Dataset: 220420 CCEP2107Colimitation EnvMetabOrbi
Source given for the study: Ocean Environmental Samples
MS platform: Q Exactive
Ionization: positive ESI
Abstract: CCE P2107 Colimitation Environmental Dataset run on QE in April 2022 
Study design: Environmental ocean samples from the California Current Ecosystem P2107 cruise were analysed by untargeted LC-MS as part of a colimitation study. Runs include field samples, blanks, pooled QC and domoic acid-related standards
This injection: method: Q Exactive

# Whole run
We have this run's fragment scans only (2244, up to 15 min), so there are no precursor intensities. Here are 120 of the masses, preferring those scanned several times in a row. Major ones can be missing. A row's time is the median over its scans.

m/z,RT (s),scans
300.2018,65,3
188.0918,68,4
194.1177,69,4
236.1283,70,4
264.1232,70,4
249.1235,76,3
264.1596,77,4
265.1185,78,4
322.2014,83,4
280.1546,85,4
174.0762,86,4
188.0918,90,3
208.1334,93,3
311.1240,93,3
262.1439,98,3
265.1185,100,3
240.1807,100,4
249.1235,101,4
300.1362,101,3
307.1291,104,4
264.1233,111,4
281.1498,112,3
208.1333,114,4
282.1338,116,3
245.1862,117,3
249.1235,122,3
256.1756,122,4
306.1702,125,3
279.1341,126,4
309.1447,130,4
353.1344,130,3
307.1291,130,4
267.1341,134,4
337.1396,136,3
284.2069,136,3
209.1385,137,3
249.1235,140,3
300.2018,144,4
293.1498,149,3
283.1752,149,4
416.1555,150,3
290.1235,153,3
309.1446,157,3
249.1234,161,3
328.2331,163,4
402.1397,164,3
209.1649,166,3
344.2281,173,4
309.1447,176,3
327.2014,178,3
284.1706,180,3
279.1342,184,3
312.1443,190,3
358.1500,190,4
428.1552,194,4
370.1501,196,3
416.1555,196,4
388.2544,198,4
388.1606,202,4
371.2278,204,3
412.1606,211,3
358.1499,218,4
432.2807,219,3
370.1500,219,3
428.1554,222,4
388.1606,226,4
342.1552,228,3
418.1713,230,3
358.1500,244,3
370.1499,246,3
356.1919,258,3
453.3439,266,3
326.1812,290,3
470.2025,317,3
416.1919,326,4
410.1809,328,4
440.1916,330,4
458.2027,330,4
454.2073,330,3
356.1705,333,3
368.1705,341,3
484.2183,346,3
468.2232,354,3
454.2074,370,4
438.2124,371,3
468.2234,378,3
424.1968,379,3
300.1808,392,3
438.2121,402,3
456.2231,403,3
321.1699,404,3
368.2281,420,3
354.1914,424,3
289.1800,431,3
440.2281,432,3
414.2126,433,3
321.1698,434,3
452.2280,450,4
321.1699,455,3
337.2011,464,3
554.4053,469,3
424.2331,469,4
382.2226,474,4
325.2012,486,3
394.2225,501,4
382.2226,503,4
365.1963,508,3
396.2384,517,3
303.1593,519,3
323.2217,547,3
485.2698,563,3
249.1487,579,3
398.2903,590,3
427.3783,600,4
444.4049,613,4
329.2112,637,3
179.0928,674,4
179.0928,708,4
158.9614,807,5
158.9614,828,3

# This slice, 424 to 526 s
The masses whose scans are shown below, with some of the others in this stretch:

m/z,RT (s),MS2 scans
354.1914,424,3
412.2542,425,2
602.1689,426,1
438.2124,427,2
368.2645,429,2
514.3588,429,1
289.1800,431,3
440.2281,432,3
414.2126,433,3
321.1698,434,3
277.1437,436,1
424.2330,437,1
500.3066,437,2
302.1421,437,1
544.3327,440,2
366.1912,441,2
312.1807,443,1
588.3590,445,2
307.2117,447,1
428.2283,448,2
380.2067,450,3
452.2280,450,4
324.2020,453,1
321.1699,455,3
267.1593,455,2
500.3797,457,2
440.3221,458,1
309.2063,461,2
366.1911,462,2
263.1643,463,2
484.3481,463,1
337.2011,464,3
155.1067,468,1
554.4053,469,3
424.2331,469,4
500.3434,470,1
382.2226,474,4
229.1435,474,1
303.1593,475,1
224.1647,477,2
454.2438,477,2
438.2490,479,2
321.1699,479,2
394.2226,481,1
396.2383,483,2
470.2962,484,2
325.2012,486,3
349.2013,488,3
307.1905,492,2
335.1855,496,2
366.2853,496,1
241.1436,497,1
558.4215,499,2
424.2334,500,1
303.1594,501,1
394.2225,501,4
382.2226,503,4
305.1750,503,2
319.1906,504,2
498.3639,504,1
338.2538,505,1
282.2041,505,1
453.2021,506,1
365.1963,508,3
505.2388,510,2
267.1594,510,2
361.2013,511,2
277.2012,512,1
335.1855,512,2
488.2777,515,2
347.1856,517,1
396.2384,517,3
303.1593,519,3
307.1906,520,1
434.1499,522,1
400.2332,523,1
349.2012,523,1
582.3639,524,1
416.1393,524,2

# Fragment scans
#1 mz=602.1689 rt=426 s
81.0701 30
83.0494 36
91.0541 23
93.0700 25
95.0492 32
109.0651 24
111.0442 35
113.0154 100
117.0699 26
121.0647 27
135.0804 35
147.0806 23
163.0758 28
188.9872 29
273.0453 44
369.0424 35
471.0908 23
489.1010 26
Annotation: By mass alone: 135.0804 C9H11O+, 111.0442 C6H7O2+, 95.0492 C6H7O+, 83.0494 C5H7O+, 81.0701 C6H9+. Formula candidates: C18H37NO19P+ 0.82. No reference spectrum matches.

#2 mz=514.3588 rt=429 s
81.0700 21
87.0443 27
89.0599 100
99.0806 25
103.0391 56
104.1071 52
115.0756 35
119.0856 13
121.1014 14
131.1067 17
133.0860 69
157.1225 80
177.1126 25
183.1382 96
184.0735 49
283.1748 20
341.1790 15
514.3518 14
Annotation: By mass alone: 157.1225 C9H17O2+, 133.0860 C6H13O3+, 104.1071 C5H14NO+, 103.0391 C4H7O3+, 89.0599 C4H9O2+. Often a marker: 133.0860 (polyethylene glycol unit), 104.1071 (choline), 89.0599 (polyethylene glycol unit); isomers are possible. Formula candidates: C24H52NO10+ 0.63. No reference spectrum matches.

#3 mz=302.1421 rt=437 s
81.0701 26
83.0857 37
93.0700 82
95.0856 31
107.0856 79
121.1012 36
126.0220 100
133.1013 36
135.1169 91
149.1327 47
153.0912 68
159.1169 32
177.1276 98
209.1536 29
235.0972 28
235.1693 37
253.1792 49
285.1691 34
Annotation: Composition C14H24NO4S+; not identified further.

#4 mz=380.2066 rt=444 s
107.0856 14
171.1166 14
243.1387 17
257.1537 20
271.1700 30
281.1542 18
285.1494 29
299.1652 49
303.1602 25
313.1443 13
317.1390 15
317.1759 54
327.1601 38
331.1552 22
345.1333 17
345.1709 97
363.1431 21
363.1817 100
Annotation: Likely formula C20H26O6 ([M+NH4]+, ion C20H30NO6+).

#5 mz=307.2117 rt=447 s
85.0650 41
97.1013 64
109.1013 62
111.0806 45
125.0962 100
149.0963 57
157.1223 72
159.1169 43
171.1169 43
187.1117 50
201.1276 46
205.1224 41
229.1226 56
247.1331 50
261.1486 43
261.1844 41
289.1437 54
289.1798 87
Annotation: Likely formula C15H30O6 ([M+H]+, ion C15H31O6+).

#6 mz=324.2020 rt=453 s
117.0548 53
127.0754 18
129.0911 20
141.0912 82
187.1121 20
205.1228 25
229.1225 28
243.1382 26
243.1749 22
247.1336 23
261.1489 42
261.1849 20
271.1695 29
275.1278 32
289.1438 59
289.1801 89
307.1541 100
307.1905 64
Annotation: Best ion formula, uncertain: C14H30NO7+. This spectrum alone may not be enough to confirm it. Much of the strong signal is not assigned to this ion.

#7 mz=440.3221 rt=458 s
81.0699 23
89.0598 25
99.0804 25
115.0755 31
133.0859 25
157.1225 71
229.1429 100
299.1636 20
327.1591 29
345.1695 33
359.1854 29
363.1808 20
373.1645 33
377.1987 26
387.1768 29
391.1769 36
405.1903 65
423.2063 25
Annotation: Best ion formula, uncertain: C21H46NO8+. This spectrum alone may not be enough to confirm it.

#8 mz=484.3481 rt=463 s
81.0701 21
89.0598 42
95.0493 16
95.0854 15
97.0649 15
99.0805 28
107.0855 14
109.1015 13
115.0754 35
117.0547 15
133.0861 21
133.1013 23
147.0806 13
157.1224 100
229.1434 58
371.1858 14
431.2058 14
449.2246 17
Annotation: Best ion formula, uncertain: C23H50NO9+. This spectrum alone may not be enough to confirm it.

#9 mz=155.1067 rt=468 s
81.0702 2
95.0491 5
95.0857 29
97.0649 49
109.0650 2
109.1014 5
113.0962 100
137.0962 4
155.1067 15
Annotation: Composition C9H15O2+; not identified further.

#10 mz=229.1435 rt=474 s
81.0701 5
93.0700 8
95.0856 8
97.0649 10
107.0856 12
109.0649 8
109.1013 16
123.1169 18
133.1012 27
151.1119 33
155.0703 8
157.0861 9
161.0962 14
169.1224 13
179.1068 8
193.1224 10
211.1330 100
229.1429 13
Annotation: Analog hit: 3-Butylidene-6,7-dihydroxy-4,5,6,7-tetrahydro-2-benzofuran-1(3H)-one | CCC=Cc1oc(O)c2c1CCC(O)C2O | [M+H]+ | delta +4.0313 | +H4. Ion C12H21O4+, neutral C12H20O4. Treat the relationship as a lead only.

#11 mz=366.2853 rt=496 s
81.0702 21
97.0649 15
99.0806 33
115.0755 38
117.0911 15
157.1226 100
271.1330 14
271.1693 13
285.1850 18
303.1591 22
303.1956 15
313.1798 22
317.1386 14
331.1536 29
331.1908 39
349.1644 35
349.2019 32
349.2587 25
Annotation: Mass differences fit NH3 to 349.2587. Likely formula C18H36O6 ([M+NH4]+, ion C18H40NO6+).

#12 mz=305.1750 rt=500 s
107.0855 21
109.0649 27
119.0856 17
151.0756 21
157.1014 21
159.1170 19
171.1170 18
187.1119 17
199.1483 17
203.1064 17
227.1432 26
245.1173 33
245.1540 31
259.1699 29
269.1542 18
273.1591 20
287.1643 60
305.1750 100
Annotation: Composition C18H25O4+; not identified further.

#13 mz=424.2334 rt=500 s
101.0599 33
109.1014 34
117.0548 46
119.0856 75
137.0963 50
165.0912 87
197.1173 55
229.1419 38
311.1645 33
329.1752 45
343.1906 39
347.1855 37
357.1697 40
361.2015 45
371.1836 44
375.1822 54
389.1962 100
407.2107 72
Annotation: Likely formula C22H30O7 ([M+NH4]+, ion C22H34NO7+). Likely class: Prenol lipids.

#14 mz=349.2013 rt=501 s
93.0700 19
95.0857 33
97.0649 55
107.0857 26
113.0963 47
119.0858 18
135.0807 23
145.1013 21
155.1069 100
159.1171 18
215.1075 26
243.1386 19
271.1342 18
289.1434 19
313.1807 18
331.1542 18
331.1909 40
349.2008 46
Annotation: Likely formula C20H28O5 ([M+H]+, ion C20H29O5+).

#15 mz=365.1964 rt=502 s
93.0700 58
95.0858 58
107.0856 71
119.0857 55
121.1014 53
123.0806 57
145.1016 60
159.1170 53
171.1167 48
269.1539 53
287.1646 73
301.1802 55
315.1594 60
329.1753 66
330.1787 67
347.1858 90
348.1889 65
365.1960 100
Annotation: Composition C20H29O6+; not identified further.

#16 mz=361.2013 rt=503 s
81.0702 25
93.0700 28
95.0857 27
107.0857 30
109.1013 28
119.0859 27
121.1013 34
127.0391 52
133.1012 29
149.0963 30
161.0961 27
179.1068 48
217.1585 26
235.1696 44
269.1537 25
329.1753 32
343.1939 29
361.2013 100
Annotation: Composition C21H29O5+; not identified further.

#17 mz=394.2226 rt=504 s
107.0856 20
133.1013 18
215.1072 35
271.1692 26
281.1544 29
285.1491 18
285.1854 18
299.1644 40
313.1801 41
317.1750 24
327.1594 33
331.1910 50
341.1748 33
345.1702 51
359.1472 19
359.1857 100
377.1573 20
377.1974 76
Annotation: Likely formula C21H28O6 ([M+NH4]+, ion C21H32NO6+).

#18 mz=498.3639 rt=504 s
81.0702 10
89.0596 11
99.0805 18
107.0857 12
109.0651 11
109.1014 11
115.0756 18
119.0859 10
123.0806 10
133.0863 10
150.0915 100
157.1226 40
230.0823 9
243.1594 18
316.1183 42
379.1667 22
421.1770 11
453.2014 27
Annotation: Best ion formula, uncertain: C24H52NO9+. This spectrum alone may not be enough to confirm it.

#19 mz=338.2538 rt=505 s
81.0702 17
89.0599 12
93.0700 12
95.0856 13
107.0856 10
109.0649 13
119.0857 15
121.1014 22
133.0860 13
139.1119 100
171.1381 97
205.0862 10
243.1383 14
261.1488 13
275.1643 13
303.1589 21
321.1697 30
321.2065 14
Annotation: Likely formula C16H32O6 ([M+NH4]+, ion C16H36NO6+).

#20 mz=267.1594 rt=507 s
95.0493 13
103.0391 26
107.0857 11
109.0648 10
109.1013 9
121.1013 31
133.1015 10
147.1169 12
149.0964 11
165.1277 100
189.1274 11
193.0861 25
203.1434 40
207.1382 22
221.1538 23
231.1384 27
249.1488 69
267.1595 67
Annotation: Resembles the [M+H]+ spectrum of parthenolide (C=C1C(=O)OC2C1CCC(C)=CCCC1(C)OC21, m/z 249.1485); the precursor differs by +H2O. That gives C15H23O4+. The formula is firmer than the structure.

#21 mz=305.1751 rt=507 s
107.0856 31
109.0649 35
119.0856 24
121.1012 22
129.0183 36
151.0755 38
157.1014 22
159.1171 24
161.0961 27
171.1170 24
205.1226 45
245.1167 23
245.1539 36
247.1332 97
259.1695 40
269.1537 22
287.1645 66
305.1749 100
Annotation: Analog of parthenolide (C=C1C(=O)OC2C1CCC(C)=CCCC1(C)OC21); mass difference +56.0262, +C3H4O. That gives C18H24O4 ([M+H]+). The link is tentative.

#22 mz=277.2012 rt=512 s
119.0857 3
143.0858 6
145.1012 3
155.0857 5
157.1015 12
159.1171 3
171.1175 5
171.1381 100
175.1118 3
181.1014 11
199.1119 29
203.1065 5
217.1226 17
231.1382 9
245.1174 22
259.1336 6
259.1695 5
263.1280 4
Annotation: Likely formula C14H28O5 ([M+H]+, ion C14H29O5+).

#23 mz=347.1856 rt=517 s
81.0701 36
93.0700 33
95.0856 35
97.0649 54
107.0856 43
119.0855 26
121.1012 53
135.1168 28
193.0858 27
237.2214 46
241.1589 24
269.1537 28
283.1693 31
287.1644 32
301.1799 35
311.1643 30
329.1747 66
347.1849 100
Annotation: Composition C20H27O5+; not identified further.

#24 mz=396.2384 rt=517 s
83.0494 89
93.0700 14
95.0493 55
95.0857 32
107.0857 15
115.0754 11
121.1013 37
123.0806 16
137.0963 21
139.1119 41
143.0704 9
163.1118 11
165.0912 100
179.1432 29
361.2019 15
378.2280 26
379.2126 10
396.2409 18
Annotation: Composition C21H34NO6+; not identified further.

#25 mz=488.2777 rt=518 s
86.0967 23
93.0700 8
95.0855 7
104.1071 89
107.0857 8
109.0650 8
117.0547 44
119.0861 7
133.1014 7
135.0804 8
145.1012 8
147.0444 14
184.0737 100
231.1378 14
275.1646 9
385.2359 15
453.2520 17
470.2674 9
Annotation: Lipid: LPC 16:4 (C24H42NO7P, [M+H]+).

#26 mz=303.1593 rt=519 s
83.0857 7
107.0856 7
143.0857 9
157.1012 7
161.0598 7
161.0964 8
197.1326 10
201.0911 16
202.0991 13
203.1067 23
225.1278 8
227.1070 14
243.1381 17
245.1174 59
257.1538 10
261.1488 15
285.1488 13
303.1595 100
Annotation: Composition C18H23O4+; not identified further.

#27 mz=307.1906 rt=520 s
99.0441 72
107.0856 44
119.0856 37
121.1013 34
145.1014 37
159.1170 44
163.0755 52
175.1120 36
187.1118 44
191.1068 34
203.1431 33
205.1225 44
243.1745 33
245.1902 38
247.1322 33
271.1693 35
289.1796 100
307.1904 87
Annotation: Composition C18H27O4+; not identified further.

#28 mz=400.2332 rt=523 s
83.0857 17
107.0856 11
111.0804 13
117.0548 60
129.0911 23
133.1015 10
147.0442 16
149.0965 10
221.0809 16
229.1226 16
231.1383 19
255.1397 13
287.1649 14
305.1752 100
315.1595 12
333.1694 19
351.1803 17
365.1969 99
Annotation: Mass differences fit H2O + NH3 to 365.1969. Likely formula C20H30O7 ([M+NH4]+, ion C20H34NO7+).

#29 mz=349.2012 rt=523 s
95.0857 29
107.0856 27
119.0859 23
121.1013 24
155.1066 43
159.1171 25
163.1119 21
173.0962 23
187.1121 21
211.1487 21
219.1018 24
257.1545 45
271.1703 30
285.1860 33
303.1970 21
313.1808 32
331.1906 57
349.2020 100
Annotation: Likely formula C20H28O5 ([M+H]+, ion C20H29O5+).

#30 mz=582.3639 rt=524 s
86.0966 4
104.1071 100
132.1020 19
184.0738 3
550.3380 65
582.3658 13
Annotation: Composition C31H52NO9+; not identified further. Another ion of the same compound would help confirm this.

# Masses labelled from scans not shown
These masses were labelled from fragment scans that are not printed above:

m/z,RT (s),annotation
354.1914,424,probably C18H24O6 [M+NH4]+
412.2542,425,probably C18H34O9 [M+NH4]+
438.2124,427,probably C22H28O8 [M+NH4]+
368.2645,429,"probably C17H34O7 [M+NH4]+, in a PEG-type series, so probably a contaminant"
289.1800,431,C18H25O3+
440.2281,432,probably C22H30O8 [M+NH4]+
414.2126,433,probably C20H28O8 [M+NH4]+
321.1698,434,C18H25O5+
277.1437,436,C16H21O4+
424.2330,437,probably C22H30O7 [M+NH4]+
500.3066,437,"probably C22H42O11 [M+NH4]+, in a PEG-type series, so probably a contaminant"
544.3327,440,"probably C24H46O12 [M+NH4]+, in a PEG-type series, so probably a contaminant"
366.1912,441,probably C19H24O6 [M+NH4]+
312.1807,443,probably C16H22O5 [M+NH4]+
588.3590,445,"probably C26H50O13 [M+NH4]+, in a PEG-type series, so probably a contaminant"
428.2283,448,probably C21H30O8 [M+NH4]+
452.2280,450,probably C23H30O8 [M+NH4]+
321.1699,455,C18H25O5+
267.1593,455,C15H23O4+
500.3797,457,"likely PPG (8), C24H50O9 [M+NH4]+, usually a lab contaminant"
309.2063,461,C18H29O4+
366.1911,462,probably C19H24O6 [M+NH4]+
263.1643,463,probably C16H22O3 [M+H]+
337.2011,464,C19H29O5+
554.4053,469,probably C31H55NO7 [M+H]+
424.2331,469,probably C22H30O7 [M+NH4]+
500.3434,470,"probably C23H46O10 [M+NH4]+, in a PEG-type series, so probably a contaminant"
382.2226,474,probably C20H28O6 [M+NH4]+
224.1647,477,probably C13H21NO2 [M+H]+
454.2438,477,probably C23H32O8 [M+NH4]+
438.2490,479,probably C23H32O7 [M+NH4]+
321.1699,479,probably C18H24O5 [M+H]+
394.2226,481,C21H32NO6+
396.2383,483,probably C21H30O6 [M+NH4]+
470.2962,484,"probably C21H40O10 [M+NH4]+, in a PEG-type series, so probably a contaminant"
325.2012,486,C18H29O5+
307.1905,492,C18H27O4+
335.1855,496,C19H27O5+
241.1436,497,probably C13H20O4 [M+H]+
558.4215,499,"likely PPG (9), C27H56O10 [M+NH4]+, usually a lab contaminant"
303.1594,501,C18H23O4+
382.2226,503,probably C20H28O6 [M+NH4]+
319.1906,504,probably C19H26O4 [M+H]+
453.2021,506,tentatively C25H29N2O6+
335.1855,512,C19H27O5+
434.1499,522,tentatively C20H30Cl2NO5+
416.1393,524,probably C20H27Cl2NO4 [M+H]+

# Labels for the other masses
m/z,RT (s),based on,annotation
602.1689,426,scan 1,not assigned
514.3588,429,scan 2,not assigned
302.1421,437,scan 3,C14H24NO4S+
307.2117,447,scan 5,probably C15H30O6 [M+H]+
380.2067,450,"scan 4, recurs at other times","probably C20H26O6 [M+NH4]+ (perhaps background, or a peak's tail)"
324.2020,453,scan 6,tentatively C14H30NO7+ (the spectrum may be mixed)
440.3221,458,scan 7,tentatively C21H46NO8+
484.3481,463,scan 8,tentatively C23H50NO9+
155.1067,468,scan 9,C9H15O2+
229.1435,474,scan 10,probably C12H20O4 [M+H]+
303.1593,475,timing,probably [M+H-H2O]+ of the molecule that gives 321.1699 (C18H24O5)
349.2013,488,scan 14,probably C20H28O5 [M+H]+
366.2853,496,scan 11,probably C18H36O6 [M+NH4]+
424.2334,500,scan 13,probably C22H30O7 [M+NH4]+
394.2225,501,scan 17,probably C21H28O6 [M+NH4]+
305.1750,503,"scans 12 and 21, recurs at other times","probably C18H24O4 [M+H]+ (perhaps background, or a peak's tail)"
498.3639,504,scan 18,tentatively C24H52NO9+
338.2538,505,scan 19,probably C16H32O6 [M+NH4]+
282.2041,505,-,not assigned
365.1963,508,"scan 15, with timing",probably [M+H]+ of the molecule that gives 382.2226 (C20H28O6)
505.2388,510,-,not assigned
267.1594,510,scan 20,C15H23O4+
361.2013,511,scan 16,C21H29O5+
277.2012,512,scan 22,probably C14H28O5 [M+H]+
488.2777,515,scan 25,"LPC 16:4, C24H42NO7P [M+H]+"
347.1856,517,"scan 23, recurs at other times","C20H27O5+ (perhaps background, or a peak's tail)"
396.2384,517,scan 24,C21H34NO6+
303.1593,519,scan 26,C18H23O4+
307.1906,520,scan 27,C18H27O4+
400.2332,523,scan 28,probably C20H30O7 [M+NH4]+
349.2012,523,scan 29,probably C20H28O5 [M+H]+
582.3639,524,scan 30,probably C31H52NO9+

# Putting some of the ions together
- At 479 s, 2 masses probably come from one molecule, C18H24O5: 321.1699 [M+H]+ and 303.1593 [M+H-H2O]+.
- At 503 s, 2 masses probably come from one molecule, C20H28O6: 382.2226 [M+NH4]+ and 365.1963 [M+H]+.